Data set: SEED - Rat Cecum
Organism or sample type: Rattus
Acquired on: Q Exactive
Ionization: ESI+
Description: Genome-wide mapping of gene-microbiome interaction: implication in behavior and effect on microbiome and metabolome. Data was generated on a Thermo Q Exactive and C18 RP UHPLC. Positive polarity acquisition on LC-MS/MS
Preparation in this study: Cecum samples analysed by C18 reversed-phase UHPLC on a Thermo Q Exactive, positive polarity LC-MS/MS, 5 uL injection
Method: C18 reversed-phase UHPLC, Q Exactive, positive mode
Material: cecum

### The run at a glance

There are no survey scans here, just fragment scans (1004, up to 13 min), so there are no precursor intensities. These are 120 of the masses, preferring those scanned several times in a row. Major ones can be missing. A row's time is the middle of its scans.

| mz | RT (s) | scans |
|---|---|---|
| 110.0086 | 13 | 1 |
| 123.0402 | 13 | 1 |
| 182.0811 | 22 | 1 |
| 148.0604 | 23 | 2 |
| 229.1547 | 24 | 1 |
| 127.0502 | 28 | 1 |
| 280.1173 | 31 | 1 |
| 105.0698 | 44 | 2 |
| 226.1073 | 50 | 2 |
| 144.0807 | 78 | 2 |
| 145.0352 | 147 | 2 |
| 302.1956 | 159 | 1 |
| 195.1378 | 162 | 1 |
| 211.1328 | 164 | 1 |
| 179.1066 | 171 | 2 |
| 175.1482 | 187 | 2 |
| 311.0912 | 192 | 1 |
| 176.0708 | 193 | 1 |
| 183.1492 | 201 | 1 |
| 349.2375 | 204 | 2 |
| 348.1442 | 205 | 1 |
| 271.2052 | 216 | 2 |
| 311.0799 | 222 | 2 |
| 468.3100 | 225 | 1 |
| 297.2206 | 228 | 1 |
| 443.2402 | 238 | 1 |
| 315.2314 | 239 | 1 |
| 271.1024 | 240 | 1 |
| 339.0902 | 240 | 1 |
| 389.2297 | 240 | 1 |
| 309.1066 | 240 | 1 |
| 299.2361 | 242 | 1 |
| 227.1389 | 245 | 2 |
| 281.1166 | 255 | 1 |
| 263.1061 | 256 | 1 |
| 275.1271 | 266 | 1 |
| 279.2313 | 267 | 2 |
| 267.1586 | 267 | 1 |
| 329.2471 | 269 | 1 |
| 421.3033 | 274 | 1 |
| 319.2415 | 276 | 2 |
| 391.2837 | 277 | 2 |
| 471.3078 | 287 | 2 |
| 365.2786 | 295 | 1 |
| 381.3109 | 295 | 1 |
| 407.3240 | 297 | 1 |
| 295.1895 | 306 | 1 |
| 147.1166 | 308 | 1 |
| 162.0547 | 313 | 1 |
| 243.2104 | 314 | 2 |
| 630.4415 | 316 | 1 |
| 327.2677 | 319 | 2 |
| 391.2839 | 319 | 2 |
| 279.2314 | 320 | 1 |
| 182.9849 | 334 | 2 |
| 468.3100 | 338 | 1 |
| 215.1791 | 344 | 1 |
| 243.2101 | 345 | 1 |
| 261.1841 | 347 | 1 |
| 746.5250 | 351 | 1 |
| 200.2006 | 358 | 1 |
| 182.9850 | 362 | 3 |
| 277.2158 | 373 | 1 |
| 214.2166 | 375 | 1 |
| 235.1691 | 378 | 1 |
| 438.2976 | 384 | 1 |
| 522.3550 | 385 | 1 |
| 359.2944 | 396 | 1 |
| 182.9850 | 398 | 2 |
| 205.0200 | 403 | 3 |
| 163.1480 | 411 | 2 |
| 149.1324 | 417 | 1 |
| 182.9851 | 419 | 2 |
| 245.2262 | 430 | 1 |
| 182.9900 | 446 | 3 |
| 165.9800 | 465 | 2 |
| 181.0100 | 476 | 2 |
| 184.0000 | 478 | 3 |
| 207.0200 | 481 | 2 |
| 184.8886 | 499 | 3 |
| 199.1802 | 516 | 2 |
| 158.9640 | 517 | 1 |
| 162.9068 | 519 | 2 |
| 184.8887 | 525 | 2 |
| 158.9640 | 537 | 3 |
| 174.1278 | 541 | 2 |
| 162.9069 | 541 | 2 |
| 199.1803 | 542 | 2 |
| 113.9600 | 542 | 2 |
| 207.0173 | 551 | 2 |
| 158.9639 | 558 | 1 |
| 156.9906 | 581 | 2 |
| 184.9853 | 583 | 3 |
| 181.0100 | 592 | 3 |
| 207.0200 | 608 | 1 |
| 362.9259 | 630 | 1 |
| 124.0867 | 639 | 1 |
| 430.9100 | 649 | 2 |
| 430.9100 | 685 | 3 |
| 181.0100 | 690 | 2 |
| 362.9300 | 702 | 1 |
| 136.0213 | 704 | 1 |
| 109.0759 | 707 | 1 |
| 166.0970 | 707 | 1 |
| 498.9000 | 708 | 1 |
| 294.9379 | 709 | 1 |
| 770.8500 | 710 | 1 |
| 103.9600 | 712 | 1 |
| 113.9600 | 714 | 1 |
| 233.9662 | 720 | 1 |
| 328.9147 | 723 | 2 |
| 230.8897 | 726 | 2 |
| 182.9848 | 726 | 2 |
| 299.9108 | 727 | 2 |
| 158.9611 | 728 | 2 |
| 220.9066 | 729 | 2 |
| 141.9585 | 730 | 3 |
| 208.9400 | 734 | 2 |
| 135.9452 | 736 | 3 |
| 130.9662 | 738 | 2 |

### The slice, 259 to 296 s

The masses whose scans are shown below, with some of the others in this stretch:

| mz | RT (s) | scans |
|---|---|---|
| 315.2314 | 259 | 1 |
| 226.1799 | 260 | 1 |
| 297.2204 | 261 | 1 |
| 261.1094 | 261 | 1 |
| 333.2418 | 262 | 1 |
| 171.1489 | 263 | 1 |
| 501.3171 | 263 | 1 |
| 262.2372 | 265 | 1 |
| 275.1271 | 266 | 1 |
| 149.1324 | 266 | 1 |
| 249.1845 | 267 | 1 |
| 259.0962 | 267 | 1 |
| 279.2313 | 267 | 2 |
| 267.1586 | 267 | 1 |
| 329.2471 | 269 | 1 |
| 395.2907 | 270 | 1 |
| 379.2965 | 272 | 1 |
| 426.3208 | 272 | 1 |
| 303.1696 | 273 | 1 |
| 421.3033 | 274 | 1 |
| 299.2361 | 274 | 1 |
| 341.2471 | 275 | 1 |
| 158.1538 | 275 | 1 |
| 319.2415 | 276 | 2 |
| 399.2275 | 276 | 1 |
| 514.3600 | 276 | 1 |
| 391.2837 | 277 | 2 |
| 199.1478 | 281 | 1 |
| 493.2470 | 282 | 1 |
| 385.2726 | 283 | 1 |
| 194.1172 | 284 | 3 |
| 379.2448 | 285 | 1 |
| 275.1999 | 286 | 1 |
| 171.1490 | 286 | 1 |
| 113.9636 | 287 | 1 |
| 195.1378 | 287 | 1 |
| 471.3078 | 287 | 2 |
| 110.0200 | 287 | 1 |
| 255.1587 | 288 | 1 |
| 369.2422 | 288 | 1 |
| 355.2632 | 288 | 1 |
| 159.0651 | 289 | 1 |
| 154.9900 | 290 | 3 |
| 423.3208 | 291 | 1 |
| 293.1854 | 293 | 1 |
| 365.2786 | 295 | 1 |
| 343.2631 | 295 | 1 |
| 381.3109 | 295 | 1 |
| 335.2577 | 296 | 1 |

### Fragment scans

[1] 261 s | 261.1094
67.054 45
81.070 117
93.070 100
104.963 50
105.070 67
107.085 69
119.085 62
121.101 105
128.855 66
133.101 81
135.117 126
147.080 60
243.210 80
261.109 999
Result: C13H18NaO4+; most likely C13H18O4 as [M+Na]+. No structure assigned. This scan alone may not settle the call. Estimated probability 0.71.
Assigned peaks:
m/z 67.054 C5H7+
m/z 81.070 C6H9+
m/z 93.070 C7H9+
m/z 105.070 C8H9+
m/z 107.085 C8H11+
m/z 119.085 C9H11+
m/z 121.101 C9H13+
m/z 133.101 C10H13+
m/z 135.117 C10H15+
m/z 147.080 C10H11O+
m/z 261.109 precursor

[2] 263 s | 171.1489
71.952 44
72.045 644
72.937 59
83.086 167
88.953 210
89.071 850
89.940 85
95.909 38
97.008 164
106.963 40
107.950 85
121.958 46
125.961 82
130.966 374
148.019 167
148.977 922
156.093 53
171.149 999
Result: Tentative composition C9H19N2O+.

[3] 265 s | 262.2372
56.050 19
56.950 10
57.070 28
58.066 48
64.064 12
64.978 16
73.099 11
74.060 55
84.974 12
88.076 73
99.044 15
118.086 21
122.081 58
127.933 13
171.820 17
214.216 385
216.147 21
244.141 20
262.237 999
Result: [M+H]+ of C14H31NO3; a weak lead is N,N-bis(2-hydroxyethyl)decan-1-amine oxide, CCCCCCCCCC[N+]([O-])(CCO)CCO or something close to it. Estimated probability 0.63.
Assigned peaks:
m/z 56.050 C3H6N+
m/z 57.070 C4H9+
m/z 58.066 C3H8N+
m/z 74.060 C3H8NO+
m/z 88.076 C4H10NO+
m/z 118.086 C5H12NO2+
m/z 122.081 C4H12NO3+
m/z 214.216 C13H28NO+ (CH4O2 lost)
m/z 262.237 precursor

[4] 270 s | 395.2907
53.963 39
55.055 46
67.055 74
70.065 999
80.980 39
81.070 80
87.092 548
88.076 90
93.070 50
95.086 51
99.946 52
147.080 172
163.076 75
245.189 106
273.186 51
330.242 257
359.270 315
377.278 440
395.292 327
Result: C22H39N2O4+; most likely C22H38N2O4 as [M+H]+. No structure assigned. Estimated probability 0.82.
Assigned peaks:
m/z 55.055 C4H7+
m/z 67.055 C5H7+
m/z 70.065 C4H8N+
m/z 81.070 C6H9+
m/z 87.092 C4H11N2+
m/z 88.076 C4H10NO+
m/z 93.070 C7H9+
m/z 95.086 C7H11+
m/z 147.080 C10H11O+
m/z 245.189 C17H25O+
m/z 330.242 C21H32NO2+
m/z 359.270 C22H35N2O2+ (2 H2O lost)
m/z 395.292 precursor

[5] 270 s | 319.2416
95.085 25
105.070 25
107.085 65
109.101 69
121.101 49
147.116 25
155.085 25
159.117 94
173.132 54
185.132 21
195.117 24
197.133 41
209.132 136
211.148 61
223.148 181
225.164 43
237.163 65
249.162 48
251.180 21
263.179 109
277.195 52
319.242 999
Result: Tentative composition C24H31+. Estimated probability 0.77.
Assigned peaks:
m/z 95.085 C7H11+
m/z 105.070 C8H9+
m/z 107.085 C8H11+
m/z 109.101 C8H13+
m/z 121.101 C9H13+
m/z 147.116 C11H15+
m/z 155.085 C12H11+
m/z 159.117 C12H15+
m/z 173.132 C13H17+
m/z 185.132 C14H17+
m/z 195.117 C15H15+
m/z 197.133 C15H17+
m/z 209.132 C16H17+
m/z 211.148 C16H19+
m/z 223.148 C17H19+ (C7H12 lost)
m/z 225.164 C17H21+ (C7H10 lost)
m/z 237.163 C18H21+ (C6H10 lost)
m/z 251.180 C19H23+ (C5H8 lost)
m/z 263.179 C20H23+ (C4H8 lost)
m/z 277.195 C21H25+ (C3H6 lost)
m/z 319.242 precursor

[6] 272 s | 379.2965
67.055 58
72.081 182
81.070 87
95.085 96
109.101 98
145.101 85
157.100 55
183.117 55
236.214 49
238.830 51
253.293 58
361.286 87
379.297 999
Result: Tentative composition C22H39N2O3+. Estimated probability 0.67.
Assigned peaks:
m/z 67.055 C5H7+
m/z 72.081 C4H10N+
m/z 81.070 C6H9+
m/z 95.085 C7H11+
m/z 109.101 C8H13+
m/z 145.101 C11H13+
m/z 157.100 C12H13+
m/z 183.117 C14H15+
m/z 361.286 C22H37N2O2+ (H2O lost)
m/z 379.297 precursor

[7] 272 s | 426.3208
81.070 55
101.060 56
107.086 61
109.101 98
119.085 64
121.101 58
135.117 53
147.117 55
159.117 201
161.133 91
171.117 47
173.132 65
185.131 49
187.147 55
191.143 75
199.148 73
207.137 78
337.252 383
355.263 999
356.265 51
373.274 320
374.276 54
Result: Likely Muricholic acid, CC(CCC(=O)O)C1CCC2C3C(O)C(O)C4CC(O)CCC4(C)C3CCC12C (C24H40O5, [M+NH4]+). Estimated probability 0.70. Likely class: Steroids and steroid derivatives.
Candidates for C24H40O5 [M+NH4]+, with the chance of each:
0.70 Muricholic acid, CC(CCC(=O)O)C1CCC2C3C(O)C(O)C4CC(O)CCC4(C)C3CCC12C
0.05 CC(CCC(=O)O)C1CCC2C3C(O)CC4CC(O)CCC4(C)C3C(O)CC12C
0.25 none of these
Assigned peaks:
m/z 81.070 C6H9+
m/z 101.060 C5H9O2+
m/z 107.086 C8H11+
m/z 109.101 C8H13+
m/z 119.085 C9H11+
m/z 121.101 C9H13+
m/z 135.117 C10H15+
m/z 147.117 C11H15+
m/z 159.117 C12H15+
m/z 161.133 C12H17+
m/z 171.117 C13H15+
m/z 173.132 C13H17+
m/z 185.131 C14H17+
m/z 187.147 C14H19+
m/z 191.143 C13H19O+
m/z 199.148 C15H19+
m/z 207.137 C13H19O2+
m/z 337.252 C24H33O+
m/z 355.263 C24H35O2+
m/z 373.274 C24H37O3+ (2 H2O + NH3 lost)

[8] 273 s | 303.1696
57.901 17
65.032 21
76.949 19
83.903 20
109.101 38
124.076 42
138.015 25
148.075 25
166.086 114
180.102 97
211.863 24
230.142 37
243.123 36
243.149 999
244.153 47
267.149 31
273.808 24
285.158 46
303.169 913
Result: [M+H]+ of C17H22N2O3; a weak lead is CCC1=C(C)C(=O)NC1=Cc1[nH]c(C)c(CCC(=O)O)c1C or something close to it. Estimated probability 0.51. Likely class: Tetrapyrroles and derivatives.
Candidates for C17H22N2O3 [M+H]+, with the chance of each:
0.29 CCC1=C(C)C(=O)NC1=Cc1[nH]c(C)c(CCC(=O)O)c1C
0.05 CCC1=C(CC)C(=Cc2[nH]cc(CCC(=O)O)c2C)NC1=O
0.04 CCC1=C(C)C(=O)NC1=Cc1cc(C)c(CCCC(=O)O)[nH]1
0.62 none of these
Assigned peaks:
m/z 124.076 C7H10NO+
m/z 166.086 C9H12NO2+
m/z 180.102 C10H14NO2+
m/z 243.149 C15H19N2O+ (C2H4O2 lost)
m/z 303.169 precursor

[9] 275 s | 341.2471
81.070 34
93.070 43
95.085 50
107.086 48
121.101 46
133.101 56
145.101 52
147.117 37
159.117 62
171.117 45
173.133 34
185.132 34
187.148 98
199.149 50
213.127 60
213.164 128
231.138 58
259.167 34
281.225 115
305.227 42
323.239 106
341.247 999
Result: C23H33O2+; most likely C23H36O4 as [M+H-2H2O]+. No structure assigned. Estimated probability 0.82. Likely class: Steroids and steroid derivatives.
Candidates for C23H36O4 [M+H-2H2O]+, with the chance of each:
0.30 Nor-3k, 7a-COOH, CC(CC(=O)O)C1CCC2C3C(O)CC4CC(=O)CCC4(C)C3CCC12C
0.04 CC(CC(=O)O)C1CCC2=C3CCC4CC(O)CCC4(C)C3CC(O)C21C (in silico)
0.66 none of these
Assigned peaks:
m/z 81.070 C6H9+
m/z 93.070 C7H9+
m/z 95.085 C7H11+
m/z 107.086 C8H11+
m/z 121.101 C9H13+
m/z 133.101 C10H13+
m/z 145.101 C11H13+
m/z 147.117 C11H15+
m/z 159.117 C12H15+
m/z 171.117 C13H15+
m/z 173.133 C13H17+
m/z 185.132 C14H17+
m/z 187.148 C14H19+
m/z 199.149 C15H19+
m/z 213.127 C15H17O+
m/z 213.164 C16H21+
m/z 231.138 C15H19O2+
m/z 281.225 C21H29+ (C2H4O2 lost)
m/z 305.227 C23H29+ (2 H2O lost)
m/z 341.247 precursor

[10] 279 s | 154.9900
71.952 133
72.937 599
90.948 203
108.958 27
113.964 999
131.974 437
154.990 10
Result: Likely inorganic or metal-containing ion. Estimated probability 0.80.

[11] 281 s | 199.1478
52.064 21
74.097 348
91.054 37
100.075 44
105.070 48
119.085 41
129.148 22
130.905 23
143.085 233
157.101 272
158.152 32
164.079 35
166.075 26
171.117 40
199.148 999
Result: Ion formula C15H19+; adduct and structure open. Possibly formed in the source. Estimated probability 1.00.
Assigned peaks:
m/z 91.054 C7H7+
m/z 105.070 C8H9+ (C7H10 lost)
m/z 119.085 C9H11+ (C6H8 lost)
m/z 143.085 C11H11+ (C4H8 lost)
m/z 157.101 C12H13+ (C3H6 lost)
m/z 171.117 C13H15+ (C2H4 lost)
m/z 199.148 precursor

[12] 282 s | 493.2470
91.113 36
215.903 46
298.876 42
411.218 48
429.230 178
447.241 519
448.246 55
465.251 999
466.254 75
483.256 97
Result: Losses from the precursor: CO to 465.251, CH2O2 to 447.241, CH2O2 + H2O to 429.230. No confident formula. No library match.

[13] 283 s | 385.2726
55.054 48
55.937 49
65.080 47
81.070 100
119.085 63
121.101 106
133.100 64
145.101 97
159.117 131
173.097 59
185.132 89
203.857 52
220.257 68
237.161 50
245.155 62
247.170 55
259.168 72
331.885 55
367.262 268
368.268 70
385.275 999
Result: Tentative composition C25H37O3+. Estimated probability 0.88.
Assigned peaks:
m/z 55.054 C4H7+
m/z 81.070 C6H9+
m/z 119.085 C9H11+
m/z 121.101 C9H13+
m/z 133.100 C10H13+
m/z 145.101 C11H13+
m/z 159.117 C12H15+
m/z 173.097 C12H13O+
m/z 185.132 C14H17+
m/z 247.170 C16H23O2+
m/z 367.262 C25H35O2+ (H2O lost)
m/z 385.275 precursor

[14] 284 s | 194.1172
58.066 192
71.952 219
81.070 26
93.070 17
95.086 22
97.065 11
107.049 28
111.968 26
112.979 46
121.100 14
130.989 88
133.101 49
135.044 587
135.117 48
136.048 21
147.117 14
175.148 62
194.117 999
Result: C11H16NO2+; most likely C11H16NO2 as [M]+. No structure assigned. Estimated probability 0.79.
Candidates for C11H16NO2 [M]+, with the chance of each:
0.48 (4-carboxyphenyl)methyl-trimethylazanium, C[N+](C)(C)Cc1ccc(C(=O)O)cc1
0.03 (3-carboxyphenyl)methyl-trimethylazanium, C[N+](C)(C)Cc1cccc(C(=O)O)c1
0.49 none of these
Assigned peaks:
m/z 58.066 C3H8N+
m/z 81.070 C6H9+
m/z 107.049 C7H7O+ (C4H9NO lost)
m/z 133.101 C10H13+ (CH3NO2 lost)
m/z 135.044 C8H7O2+ (C3H9N lost)
m/z 135.117 C10H15+ (CHNO2 lost)
m/z 194.117 precursor

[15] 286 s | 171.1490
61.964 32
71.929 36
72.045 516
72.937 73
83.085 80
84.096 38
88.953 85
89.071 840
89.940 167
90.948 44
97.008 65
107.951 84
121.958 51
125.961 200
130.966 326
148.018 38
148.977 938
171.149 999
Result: Tentative composition C9H19N2O+.

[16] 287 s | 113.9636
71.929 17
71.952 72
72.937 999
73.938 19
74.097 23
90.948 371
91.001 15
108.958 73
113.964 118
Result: Likely iron adduct ion: FeC2H4NO+. Estimated probability 0.97.

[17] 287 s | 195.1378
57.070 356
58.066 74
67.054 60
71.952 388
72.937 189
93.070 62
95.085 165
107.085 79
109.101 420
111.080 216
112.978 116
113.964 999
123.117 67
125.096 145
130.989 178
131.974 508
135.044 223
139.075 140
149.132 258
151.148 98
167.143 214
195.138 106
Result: C12H19O2+; most likely C12H18O2 as [M+H]+. No structure assigned. Some main peaks are unassigned, so the spectrum may be mixed.

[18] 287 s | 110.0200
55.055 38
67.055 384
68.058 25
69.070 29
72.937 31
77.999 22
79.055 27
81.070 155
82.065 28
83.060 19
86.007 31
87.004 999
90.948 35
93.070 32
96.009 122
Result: Likely inorganic or metal-containing ion. This scan alone may not settle the call. Estimated probability 0.90.

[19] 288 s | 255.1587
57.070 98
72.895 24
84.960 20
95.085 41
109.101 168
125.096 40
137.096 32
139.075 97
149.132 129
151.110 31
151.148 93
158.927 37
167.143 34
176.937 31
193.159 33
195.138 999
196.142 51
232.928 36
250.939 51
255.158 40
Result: C14H23O4+; most likely C14H22O4 as [M+H]+. No structure assigned. Estimated probability 0.90.
Assigned peaks:
m/z 57.070 C4H9+
m/z 95.085 C7H11+
m/z 109.101 C8H13+
m/z 139.075 C8H11O2+
m/z 149.132 C11H17+
m/z 151.148 C11H19+
m/z 195.138 C12H19O2+ (C2H4O2 lost)
m/z 255.158 precursor

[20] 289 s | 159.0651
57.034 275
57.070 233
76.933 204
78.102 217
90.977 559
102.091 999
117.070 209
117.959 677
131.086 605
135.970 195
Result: Likely inorganic or metal-containing ion. This scan alone may not settle the call. Estimated probability 0.78.

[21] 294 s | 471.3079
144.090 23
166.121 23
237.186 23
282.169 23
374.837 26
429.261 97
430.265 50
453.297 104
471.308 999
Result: C27H44NaO5+; most likely C27H44O5 as [M+Na]+. No structure assigned. Estimated probability 0.92.
Assigned peaks:
m/z 429.261 C24H38NaO5+ (C3H6 lost)
m/z 453.297 C27H42NaO4+ (H2O lost)
m/z 471.308 precursor

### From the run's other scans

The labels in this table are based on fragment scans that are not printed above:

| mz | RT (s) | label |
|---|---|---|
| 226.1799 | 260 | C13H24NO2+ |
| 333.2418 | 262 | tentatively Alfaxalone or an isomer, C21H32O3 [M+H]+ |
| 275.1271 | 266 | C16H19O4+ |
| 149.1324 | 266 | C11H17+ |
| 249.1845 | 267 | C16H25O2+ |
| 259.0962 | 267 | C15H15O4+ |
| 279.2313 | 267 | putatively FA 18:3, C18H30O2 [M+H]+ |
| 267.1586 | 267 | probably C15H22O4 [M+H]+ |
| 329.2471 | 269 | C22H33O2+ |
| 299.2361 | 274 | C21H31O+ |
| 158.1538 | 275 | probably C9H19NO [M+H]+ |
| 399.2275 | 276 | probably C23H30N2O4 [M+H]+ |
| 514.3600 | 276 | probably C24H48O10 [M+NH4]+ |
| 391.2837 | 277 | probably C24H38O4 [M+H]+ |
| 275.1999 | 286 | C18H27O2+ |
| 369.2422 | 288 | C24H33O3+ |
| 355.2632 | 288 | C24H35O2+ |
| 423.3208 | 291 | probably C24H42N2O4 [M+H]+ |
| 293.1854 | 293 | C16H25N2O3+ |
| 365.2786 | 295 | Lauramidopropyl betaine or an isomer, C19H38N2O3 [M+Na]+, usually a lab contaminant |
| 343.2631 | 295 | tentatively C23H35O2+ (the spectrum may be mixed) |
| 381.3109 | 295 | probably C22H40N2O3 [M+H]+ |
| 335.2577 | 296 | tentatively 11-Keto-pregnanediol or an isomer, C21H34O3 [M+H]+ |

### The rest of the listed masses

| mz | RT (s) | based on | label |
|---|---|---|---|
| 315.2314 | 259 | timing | probably [M+H-H2O]+ of the molecule that gives 333.2418 (tentatively Alfaxalone or an isomer) |
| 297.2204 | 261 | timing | probably [M+H-2H2O]+ of the molecule that gives 333.2418 (tentatively Alfaxalone or an isomer) |
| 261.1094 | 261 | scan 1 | probably C13H18O4 [M+Na]+ |
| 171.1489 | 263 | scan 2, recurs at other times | tentatively C9H19N2O+ (perhaps background, or a peak's tail) |
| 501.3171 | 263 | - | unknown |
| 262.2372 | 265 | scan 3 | tentatively N,N-bis(2-hydroxyethyl)decan-1-amine oxide or an isomer, C14H31NO3 [M+H]+, usually a lab contaminant |
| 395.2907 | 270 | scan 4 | probably C22H38N2O4 [M+H]+ |
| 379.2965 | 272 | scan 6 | tentatively C22H39N2O3+ |
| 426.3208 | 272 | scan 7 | likely Muricholic acid, C24H40O5 [M+NH4]+ |
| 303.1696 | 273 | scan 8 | tentatively CCC1=C(C)C(=O)NC1=Cc1[nH]c(C)c(CCC(=O)O)c1C or an isomer, C17H22N2O3 [M+H]+ |
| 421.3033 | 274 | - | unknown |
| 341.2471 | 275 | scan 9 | probably C23H36O4 [M+H-2H2O]+ |
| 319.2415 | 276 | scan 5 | tentatively C24H31+ |
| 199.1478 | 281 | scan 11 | C15H19+ |
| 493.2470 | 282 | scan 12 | unknown |
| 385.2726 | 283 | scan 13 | tentatively C25H37O3+ |
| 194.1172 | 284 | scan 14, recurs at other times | probably C11H16NO2 [M]+ (perhaps background, or a peak's tail) |
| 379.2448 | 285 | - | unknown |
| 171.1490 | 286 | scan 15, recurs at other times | tentatively C9H19N2O+ (perhaps background, or a peak's tail) |
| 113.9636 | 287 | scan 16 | probably an iron adduct ion |
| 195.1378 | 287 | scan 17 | probably C12H18O2 [M+H]+ (the spectrum may be mixed) |
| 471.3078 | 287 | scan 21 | probably C27H44O5 [M+Na]+ |
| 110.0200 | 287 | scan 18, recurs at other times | probably an inorganic or metal-containing ion (perhaps background, or a peak's tail) |
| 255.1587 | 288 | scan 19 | probably C14H22O4 [M+H]+ |
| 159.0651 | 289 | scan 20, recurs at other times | probably an inorganic or metal-containing ion (perhaps background, or a peak's tail) |
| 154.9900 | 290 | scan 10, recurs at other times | probably an inorganic or metal-containing ion (perhaps background, or a peak's tail) |

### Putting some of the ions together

- At 262 s, 3 masses probably come from one molecule, tentatively Alfaxalone or an isomer (C21H32O3): 333.2418 [M+H]+, 315.2314 [M+H-H2O]+ and 297.2204 [M+H-2H2O]+.